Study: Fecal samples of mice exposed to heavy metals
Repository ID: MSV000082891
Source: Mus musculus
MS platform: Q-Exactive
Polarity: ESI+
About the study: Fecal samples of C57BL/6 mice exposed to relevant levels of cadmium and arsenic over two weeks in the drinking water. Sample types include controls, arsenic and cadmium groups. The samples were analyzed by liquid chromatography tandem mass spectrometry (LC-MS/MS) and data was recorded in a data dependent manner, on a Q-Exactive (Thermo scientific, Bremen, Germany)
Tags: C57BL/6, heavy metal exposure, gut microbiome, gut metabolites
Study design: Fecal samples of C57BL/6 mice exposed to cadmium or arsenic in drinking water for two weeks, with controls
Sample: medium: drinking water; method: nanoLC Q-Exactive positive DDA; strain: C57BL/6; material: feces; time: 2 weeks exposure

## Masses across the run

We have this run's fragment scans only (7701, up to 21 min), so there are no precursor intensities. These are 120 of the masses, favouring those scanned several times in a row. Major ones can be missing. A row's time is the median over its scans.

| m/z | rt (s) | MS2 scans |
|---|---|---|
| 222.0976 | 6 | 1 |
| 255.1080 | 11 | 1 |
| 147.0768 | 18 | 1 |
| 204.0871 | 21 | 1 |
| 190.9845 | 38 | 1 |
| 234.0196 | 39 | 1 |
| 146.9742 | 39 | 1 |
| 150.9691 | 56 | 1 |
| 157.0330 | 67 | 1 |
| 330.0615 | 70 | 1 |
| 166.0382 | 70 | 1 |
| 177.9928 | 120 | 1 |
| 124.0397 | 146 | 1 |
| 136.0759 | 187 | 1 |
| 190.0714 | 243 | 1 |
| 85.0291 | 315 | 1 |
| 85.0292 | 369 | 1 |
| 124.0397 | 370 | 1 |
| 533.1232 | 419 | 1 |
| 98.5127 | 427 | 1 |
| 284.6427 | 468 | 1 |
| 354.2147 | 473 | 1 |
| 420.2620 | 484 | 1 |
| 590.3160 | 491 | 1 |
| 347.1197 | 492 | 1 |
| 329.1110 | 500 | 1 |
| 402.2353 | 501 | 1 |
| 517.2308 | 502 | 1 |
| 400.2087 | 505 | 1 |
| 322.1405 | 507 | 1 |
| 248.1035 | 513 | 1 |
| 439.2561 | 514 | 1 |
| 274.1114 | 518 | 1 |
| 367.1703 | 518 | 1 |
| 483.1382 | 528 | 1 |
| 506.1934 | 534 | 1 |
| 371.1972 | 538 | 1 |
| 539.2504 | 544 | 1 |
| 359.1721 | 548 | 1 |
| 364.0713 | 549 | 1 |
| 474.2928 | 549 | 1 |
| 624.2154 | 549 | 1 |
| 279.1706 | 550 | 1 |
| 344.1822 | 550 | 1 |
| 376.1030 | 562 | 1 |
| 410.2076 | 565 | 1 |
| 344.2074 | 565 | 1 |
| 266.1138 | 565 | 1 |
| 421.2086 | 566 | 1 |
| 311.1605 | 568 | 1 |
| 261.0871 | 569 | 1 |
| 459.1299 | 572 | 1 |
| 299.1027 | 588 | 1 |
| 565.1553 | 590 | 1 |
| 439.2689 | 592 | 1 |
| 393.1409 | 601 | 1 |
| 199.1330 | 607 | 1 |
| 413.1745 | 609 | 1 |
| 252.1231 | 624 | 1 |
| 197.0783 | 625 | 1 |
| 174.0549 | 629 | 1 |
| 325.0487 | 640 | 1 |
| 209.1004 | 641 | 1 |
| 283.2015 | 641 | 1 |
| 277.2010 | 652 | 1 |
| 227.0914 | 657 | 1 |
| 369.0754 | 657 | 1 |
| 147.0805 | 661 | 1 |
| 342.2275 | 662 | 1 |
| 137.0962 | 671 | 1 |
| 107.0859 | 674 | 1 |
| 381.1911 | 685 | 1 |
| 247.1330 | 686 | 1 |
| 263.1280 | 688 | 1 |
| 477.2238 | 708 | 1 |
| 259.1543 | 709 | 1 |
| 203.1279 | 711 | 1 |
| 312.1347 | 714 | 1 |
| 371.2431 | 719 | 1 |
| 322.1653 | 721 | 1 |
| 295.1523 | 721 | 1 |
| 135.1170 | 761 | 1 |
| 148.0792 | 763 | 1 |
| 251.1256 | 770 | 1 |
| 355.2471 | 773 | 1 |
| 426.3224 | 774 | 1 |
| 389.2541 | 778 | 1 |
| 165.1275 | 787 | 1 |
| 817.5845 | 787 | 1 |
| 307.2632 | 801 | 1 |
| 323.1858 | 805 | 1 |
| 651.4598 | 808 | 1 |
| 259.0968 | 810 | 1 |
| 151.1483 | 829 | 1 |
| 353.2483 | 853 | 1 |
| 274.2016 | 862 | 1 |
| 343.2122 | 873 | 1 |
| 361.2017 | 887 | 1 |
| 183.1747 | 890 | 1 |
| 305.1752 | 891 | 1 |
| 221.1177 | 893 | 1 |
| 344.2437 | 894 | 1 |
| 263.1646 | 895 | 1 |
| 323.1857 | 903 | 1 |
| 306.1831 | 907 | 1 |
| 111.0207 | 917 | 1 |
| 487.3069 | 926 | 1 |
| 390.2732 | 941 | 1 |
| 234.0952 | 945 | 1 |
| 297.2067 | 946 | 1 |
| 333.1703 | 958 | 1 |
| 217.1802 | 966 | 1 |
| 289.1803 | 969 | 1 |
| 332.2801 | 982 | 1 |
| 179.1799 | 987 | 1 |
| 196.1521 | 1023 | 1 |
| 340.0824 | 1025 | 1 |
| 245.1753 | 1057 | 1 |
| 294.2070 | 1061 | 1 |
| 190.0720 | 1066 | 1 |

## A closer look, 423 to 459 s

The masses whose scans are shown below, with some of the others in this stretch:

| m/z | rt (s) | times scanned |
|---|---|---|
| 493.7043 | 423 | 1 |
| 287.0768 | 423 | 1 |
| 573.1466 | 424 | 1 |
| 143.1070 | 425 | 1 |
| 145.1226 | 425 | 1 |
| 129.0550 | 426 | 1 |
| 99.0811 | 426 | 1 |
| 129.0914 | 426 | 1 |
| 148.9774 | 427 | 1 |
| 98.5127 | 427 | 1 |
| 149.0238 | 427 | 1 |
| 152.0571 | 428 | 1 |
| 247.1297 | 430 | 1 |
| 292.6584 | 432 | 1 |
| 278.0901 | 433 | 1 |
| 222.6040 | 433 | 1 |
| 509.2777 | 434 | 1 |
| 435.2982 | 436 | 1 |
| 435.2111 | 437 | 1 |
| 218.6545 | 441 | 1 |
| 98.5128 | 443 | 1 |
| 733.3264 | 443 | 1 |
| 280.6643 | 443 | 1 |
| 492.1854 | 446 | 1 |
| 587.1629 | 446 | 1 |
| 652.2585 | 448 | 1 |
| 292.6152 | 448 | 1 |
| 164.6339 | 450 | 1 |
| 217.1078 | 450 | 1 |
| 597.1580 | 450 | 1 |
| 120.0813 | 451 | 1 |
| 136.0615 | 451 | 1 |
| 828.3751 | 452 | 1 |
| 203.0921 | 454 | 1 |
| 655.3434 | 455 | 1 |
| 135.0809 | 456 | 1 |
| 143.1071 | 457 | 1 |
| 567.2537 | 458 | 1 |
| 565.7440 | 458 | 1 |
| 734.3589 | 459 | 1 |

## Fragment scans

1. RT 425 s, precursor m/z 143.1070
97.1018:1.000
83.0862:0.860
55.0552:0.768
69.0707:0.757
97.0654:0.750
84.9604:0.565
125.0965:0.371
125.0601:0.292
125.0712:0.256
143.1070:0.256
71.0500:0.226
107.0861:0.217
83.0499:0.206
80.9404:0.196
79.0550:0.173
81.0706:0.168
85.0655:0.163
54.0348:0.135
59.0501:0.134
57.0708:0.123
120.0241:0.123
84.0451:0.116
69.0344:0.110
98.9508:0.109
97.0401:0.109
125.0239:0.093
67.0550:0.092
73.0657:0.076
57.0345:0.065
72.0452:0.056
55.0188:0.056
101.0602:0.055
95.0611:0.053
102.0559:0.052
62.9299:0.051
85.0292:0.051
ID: Ion C8H15O2+, likely [M+H]+ of C8H14O2; structure open. (p = 0.84).
Peak assignments: 143.1070 = C8H15O2+ (precursor); 125.0965 = C8H13O+ (loss of H2O); 107.0861 = C8H11+ (loss of 2 H2O); 101.0602 = C5H9O2+ (loss of C3H6); 97.1018 = C7H13+ (loss of CH2O2); 97.0654 = C6H9O+ (loss of C2H6O); 85.0655 = C5H9O+ (loss of C3H6O); 85.0292 = C4H5O2+ (loss of C4H10); 83.0862 = C6H11+ (loss of C2H4O2); 83.0499 = C5H7O+ (loss of C3H8O); 81.0706 = C6H9+ (loss of C2H6O2); 79.0550 = C6H7+; 73.0657 = C4H9O+ (loss of C4H6O); 71.0500 = C4H7O+ (loss of C4H8O); 69.0707 = C5H9+ (loss of C3H6O2); 69.0344 = C4H5O+ (loss of C4H10O); 67.0550 = C5H7+ (loss of C3H8O2); 59.0501 = C3H7O+ (loss of C5H8O); 57.0708 = C4H9+ (loss of C4H6O2); 57.0345 = C3H5O+ (loss of C5H10O); 55.0552 = C4H7+ (loss of C4H8O2); 55.0188 = C3H3O+ (loss of C5H12O)

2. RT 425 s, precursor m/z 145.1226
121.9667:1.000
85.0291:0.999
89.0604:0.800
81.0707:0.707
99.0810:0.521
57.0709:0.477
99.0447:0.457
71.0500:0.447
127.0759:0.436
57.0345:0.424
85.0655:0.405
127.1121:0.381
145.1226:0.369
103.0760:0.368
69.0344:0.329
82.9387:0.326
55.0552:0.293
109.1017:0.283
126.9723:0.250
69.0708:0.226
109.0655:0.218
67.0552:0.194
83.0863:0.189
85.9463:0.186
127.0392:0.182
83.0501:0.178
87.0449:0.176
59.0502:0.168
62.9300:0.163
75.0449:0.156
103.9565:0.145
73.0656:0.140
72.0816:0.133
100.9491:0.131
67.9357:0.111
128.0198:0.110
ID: Ion C8H17O2+, likely [M+H]+ of C8H16O2; structure open. (p = 0.96).
Peak assignments: 145.1226 = C8H17O2+ (precursor); 127.1121 = C8H15O+ (loss of H2O); 109.1017 = C8H13+ (loss of 2 H2O); 103.0760 = C5H11O2+ (loss of C3H6); 99.0810 = C6H11O+ (loss of C2H6O); 87.0449 = C4H7O2+ (loss of C4H10); 85.0655 = C5H9O+ (loss of C3H8O); 83.0863 = C6H11+ (loss of C2H6O2); 83.0501 = C5H7O+; 81.0707 = C6H9+; 75.0449 = C3H7O2+ (loss of C5H10); 73.0656 = C4H9O+ (loss of C4H8O); 71.0500 = C4H7O+ (loss of C4H10O); 69.0708 = C5H9+ (loss of C3H8O2); 69.0344 = C4H5O+; 67.0552 = C5H7+; 59.0502 = C3H7O+ (loss of C5H10O); 57.0709 = C4H9+ (loss of C4H8O2); 57.0345 = C3H5O+ (loss of C5H12O); 55.0552 = C4H7+ (loss of C4H10O2)
Candidates for C8H16O2 [M+H]+, with the chance of each: octanoate, CCCCCCCC(=O)O 25%; 5-Methylheptanoic acid, CCC(C)CCCC(=O)O 5%; something else 70%

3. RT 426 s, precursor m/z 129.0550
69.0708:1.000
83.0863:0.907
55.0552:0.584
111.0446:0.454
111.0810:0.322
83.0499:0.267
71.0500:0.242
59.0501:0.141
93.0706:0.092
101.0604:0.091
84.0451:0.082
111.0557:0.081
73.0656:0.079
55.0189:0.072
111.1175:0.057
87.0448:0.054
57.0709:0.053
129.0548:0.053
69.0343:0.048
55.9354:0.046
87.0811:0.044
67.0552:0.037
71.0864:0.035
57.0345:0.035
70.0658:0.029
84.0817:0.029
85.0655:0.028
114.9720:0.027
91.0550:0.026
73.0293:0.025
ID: Ion C6H9O3+, likely [M+H]+ of C6H8O3; structure open. (p = 0.82).
Peak assignments: 129.0548 = C6H9O3+ (precursor); 111.0446 = C6H7O2+ (loss of H2O); 101.0604 = C5H9O2+ (loss of CO); 87.0448 = C4H7O2+ (loss of C2H2O); 83.0499 = C5H7O+ (loss of CH2O2); 73.0656 = C4H9O+ (loss of C2O2); 71.0500 = C4H7O+ (loss of C2H2O2); 69.0343 = C4H5O+ (loss of C2H4O2); 59.0501 = C3H7O+ (loss of C3H2O2); 57.0709 = C4H9+ (loss of C2O3); 55.0552 = C4H7+ (loss of C2H2O3); 55.0189 = C3H3O+ (loss of C3H6O2)

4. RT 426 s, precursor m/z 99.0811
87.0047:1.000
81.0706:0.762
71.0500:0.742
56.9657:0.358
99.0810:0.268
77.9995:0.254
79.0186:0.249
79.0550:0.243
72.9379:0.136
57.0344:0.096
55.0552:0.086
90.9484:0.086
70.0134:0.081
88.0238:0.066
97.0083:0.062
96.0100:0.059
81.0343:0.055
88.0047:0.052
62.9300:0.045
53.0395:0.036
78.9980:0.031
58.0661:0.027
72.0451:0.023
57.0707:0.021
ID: Composition C6H11O+; not identified further.

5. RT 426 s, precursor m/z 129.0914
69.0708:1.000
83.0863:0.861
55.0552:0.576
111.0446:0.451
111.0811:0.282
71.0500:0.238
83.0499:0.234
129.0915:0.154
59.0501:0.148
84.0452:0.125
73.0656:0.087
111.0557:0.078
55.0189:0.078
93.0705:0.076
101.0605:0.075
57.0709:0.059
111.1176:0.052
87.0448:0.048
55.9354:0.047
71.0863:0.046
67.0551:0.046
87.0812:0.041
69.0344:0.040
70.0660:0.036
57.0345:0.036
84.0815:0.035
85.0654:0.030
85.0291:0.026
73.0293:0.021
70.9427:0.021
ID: Ion C7H13O2+, likely [M+H]+ of C7H12O2; structure open. (p = 0.90).
Peak assignments: 129.0915 = C7H13O2+ (precursor); 111.0811 = C7H11O+ (loss of H2O); 101.0605 = C5H9O2+ (loss of C2H4); 93.0705 = C7H9+ (loss of 2 H2O); 87.0812 = C5H11O+ (loss of C2H2O); 87.0448 = C4H7O2+ (loss of C3H6); 83.0863 = C6H11+ (loss of CH2O2); 83.0499 = C5H7O+ (loss of C2H6O); 73.0656 = C4H9O+ (loss of C3H4O); 71.0863 = C5H11+ (loss of C2H2O2); 71.0500 = C4H7O+ (loss of C3H6O); 69.0708 = C5H9+ (loss of C2H4O2); 67.0551 = C5H7+ (loss of C2H6O2); 59.0501 = C3H7O+ (loss of C4H6O); 57.0709 = C4H9+ (loss of C3H4O2); 55.0552 = C4H7+ (loss of C3H6O2); 55.0189 = C3H3O+ (loss of C4H10O)

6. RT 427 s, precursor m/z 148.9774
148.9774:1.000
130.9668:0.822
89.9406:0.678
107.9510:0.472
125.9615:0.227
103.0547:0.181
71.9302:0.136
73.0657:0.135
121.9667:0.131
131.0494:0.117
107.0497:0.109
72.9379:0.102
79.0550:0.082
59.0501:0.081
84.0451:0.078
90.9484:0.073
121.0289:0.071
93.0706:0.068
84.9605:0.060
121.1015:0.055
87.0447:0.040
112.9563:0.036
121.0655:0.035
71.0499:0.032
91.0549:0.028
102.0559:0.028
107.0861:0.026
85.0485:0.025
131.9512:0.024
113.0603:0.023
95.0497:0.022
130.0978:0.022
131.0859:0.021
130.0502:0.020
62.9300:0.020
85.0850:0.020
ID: Probably not a sample metabolite as such: iron adduct ion, FeC2H7NO3+. (p = 0.97)

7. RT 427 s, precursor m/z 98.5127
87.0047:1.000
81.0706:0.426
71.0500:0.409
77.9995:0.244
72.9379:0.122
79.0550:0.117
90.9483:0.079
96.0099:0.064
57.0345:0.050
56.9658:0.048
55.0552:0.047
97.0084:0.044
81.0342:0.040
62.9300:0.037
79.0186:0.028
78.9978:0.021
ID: No confident formula. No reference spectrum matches.

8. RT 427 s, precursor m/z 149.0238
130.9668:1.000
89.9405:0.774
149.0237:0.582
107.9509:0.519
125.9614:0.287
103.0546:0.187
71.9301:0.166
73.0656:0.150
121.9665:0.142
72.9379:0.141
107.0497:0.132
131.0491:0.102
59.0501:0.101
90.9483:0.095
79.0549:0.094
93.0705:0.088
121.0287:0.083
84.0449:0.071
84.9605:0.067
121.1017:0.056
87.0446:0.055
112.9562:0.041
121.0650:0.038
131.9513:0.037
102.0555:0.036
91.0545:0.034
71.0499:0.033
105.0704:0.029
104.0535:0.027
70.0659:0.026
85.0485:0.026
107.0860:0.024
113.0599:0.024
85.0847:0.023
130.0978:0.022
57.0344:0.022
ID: Composition C8H5O3+; not identified further. May be an in-source fragment. Much of the strong signal is not assigned to this ion.

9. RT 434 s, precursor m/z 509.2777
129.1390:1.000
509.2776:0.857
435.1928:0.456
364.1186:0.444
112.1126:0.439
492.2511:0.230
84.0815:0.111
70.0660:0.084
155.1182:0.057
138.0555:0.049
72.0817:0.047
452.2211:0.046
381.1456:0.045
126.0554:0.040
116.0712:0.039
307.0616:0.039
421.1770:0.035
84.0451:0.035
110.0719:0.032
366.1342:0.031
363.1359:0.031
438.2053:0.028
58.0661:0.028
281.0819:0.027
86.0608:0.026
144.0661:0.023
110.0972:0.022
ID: Ion C28H37N4O5+, likely [M+H]+ of C28H36N4O5; structure open. (p = 0.96).
Peak assignments: 509.2776 = C28H37N4O5+ (precursor); 492.2511 = C28H34N3O5+ (loss of NH3); 452.2211 = C25H30N3O5+ (loss of C3H7N); 435.1928 = C25H27N2O5+ (loss of C3H10N2); 381.1456 = C21H21N2O5+; 364.1186 = C21H18NO5+; 155.1182 = C8H15N2O+; 138.0555 = C7H8NO2+; 129.1390 = C7H17N2+; 126.0554 = C6H8NO2+; 112.1126 = C7H14N+; 84.0815 = C5H10N+; 72.0817 = C4H10N+; 70.0660 = C4H8N+

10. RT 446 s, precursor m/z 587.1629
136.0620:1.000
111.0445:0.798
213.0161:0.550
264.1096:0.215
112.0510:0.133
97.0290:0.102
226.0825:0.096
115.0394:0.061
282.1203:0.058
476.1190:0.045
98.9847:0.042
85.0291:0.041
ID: Ion C20H28N8O11P+, likely [M+H]+ of C20H27N8O11P; structure open. (p = 0.89).
Peak assignments: 115.0394 = C5H7O3+; 112.0510 = C4H6N3O+; 111.0445 = C6H7O2+; 98.9847 = H4O4P+; 97.0290 = C5H5O2+; 85.0291 = C4H5O2+

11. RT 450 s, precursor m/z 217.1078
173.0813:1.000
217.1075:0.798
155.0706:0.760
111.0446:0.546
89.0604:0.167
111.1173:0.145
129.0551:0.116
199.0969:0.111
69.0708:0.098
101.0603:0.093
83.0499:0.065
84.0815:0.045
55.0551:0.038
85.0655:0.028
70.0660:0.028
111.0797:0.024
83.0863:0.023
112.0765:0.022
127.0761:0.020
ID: Composition C10H17O5+; not identified further. (p = 0.93).
Peak assignments: 217.1075 = C10H17O5+ (precursor); 199.0969 = C10H15O4+ (loss of H2O); 173.0813 = C8H13O4+ (loss of C2H4O); 155.0706 = C8H11O3+ (loss of C2H6O2); 129.0551 = C6H9O3+ (loss of C4H8O2); 111.1173 = C8H15+; 111.0446 = C6H7O2+; 101.0603 = C5H9O2+; 89.0604 = C4H9O2+; 83.0499 = C5H7O+; 69.0708 = C5H9+

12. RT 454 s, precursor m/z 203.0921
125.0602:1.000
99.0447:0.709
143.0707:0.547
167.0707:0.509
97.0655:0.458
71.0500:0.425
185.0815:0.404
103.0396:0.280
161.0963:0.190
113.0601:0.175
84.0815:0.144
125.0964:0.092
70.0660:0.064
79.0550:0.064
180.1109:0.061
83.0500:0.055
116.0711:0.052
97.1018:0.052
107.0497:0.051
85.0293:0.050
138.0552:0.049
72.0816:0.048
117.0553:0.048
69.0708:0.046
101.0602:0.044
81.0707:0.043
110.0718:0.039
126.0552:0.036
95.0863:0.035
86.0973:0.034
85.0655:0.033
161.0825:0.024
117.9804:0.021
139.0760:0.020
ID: Level 4: C9H15O5+.
Peak assignments: 185.0815 = C9H13O4+ (loss of H2O); 167.0707 = C9H11O3+ (loss of 2 H2O); 143.0707 = C7H11O3+ (loss of C2H4O2); 125.0964 = C8H13O+ (loss of CH2O4); 125.0602 = C7H9O2+ (loss of C2H6O3); 117.0553 = C5H9O3+ (loss of C4H6O2); 113.0601 = C6H9O2+ (loss of C3H6O3); 107.0497 = C7H7O+; 103.0396 = C4H7O3+; 101.0602 = C5H9O2+; 99.0447 = C5H7O2+; 97.1018 = C7H13+; 97.0655 = C6H9O+; 85.0293 = C4H5O2+; 83.0500 = C5H7O+; 81.0707 = C6H9+; 79.0550 = C6H7+; 71.0500 = C4H7O+; 69.0708 = C5H9+

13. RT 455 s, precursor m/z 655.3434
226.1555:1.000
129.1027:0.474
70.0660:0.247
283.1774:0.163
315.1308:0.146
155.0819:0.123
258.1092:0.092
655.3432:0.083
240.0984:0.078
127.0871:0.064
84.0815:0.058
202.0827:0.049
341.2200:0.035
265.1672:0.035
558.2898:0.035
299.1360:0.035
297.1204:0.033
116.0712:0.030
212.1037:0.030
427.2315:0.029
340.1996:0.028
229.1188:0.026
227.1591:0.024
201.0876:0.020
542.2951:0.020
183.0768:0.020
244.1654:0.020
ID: Ion C28H47N8O10+, likely [M+H]+ of C28H46N8O10; structure open. (p = 0.93).
Peak assignments: 655.3432 = C28H47N8O10+ (precursor); 258.1092 = C10H16N3O5+; 240.0984 = C10H14N3O4+; 226.1555 = C11H20N3O2+; 202.0827 = C7H12N3O4+; 155.0819 = C7H11N2O2+; 129.1027 = C6H13N2O+; 127.0871 = C6H11N2O+; 84.0815 = C5H10N+; 70.0660 = C4H8N+
Candidates for C28H46N8O10 [M+H]+, with the chance of each: CC(=O)NC(C)C(=O)NC(CO)C(=O)NCC(=O)NCC(=O)N1CCCC1C(=O)NC(CCCCN)C(=O)N1CCCC1C(=O)O (in silico) 20%; something else 80%

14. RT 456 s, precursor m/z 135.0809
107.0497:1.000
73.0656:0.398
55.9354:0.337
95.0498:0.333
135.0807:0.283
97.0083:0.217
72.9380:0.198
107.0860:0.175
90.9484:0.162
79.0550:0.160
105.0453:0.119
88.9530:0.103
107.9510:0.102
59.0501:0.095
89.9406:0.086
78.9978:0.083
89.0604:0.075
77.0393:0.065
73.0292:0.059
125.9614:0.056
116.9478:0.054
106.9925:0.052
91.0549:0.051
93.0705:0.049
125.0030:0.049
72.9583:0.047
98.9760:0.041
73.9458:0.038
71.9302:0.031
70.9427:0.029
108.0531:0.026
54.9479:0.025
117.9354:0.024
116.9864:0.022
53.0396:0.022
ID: Composition C9H11O+; not identified further. (p = 1.00).
Peak assignments: 135.0807 = C9H11O+ (precursor); 107.0860 = C8H11+ (loss of CO); 107.0497 = C7H7O+ (loss of C2H4); 95.0498 = C6H7O+ (loss of C3H4); 93.0705 = C7H9+ (loss of C2H2O); 91.0549 = C7H7+ (loss of C2H4O); 79.0550 = C6H7+ (loss of C3H4O); 77.0393 = C6H5+ (loss of C3H6O); 59.0501 = C3H7O+ (loss of C6H4)

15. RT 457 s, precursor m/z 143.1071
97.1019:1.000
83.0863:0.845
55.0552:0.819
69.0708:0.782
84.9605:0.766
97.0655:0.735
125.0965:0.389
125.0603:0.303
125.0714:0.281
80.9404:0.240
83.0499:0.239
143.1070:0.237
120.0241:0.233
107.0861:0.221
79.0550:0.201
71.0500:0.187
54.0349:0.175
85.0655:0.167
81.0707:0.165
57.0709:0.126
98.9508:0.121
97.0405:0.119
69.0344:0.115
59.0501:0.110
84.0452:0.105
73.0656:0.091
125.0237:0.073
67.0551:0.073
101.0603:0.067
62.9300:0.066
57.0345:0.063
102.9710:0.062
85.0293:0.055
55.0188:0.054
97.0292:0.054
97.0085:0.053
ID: Ion C8H15O2+, likely [M+H]+ of C8H14O2; structure open. (p = 0.83).
Peak assignments: 143.1070 = C8H15O2+ (precursor); 125.0965 = C8H13O+ (loss of H2O); 107.0861 = C8H11+ (loss of 2 H2O); 101.0603 = C5H9O2+ (loss of C3H6); 97.1019 = C7H13+ (loss of CH2O2); 97.0655 = C6H9O+ (loss of C2H6O); 85.0655 = C5H9O+ (loss of C3H6O); 85.0293 = C4H5O2+ (loss of C4H10); 83.0863 = C6H11+ (loss of C2H4O2); 83.0499 = C5H7O+ (loss of C3H8O); 81.0707 = C6H9+ (loss of C2H6O2); 79.0550 = C6H7+; 73.0656 = C4H9O+ (loss of C4H6O); 71.0500 = C4H7O+ (loss of C4H8O); 69.0708 = C5H9+ (loss of C3H6O2); 69.0344 = C4H5O+ (loss of C4H10O); 67.0551 = C5H7+ (loss of C3H8O2); 59.0501 = C3H7O+ (loss of C5H8O); 57.0709 = C4H9+ (loss of C4H6O2); 57.0345 = C3H5O+ (loss of C5H10O); 55.0552 = C4H7+ (loss of C4H8O2); 55.0188 = C3H3O+ (loss of C5H12O)

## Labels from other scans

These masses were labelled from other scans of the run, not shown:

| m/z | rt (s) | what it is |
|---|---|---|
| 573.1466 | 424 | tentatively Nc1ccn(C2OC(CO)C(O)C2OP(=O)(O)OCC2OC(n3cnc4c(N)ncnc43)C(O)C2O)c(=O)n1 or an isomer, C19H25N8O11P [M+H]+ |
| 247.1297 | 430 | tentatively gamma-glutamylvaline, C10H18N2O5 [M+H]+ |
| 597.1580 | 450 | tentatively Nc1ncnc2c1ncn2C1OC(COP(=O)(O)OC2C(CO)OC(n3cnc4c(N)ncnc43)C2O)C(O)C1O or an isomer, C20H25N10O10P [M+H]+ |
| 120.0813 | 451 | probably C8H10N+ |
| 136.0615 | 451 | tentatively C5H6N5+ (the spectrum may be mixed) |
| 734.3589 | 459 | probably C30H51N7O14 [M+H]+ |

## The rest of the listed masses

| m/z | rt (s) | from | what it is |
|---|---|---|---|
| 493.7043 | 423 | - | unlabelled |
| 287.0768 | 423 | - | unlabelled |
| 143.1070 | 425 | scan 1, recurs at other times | probably C8H14O2 [M+H]+ (perhaps background, or a peak's tail) |
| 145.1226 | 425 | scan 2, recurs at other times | probably C8H16O2 [M+H]+ (perhaps background, or a peak's tail) |
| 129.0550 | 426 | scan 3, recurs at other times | probably C6H8O3 [M+H]+ (perhaps background, or a peak's tail) |
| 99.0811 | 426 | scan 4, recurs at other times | probably C6H11O+ (perhaps background, or a peak's tail) |
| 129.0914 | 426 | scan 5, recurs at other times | probably C7H12O2 [M+H]+ (perhaps background, or a peak's tail) |
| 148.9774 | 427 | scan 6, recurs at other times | probably an iron adduct ion (perhaps background, or a peak's tail) |
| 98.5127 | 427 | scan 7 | unlabelled |
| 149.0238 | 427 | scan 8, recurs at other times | probably C8H5O3+ (the spectrum may be mixed) (perhaps background, or a peak's tail) |
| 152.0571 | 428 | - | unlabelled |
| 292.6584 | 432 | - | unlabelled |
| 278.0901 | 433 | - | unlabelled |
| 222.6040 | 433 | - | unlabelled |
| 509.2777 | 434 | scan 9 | probably C28H36N4O5 [M+H]+ |
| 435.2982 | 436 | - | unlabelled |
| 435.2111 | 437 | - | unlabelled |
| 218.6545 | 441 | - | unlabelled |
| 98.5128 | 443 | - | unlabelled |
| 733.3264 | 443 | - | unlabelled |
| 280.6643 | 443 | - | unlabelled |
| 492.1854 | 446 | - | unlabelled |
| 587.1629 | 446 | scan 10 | probably C20H27N8O11P [M+H]+ |
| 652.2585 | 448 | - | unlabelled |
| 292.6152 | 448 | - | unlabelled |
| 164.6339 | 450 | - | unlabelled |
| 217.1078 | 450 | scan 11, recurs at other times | C10H17O5+ (perhaps background, or a peak's tail) |
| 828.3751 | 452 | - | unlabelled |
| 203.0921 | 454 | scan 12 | C9H15O5+ |
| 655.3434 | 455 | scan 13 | probably C28H46N8O10 [M+H]+ |
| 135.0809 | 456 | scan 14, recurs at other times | C9H11O+ (perhaps background, or a peak's tail) |
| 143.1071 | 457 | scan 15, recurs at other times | probably C8H14O2 [M+H]+ (perhaps background, or a peak's tail) |
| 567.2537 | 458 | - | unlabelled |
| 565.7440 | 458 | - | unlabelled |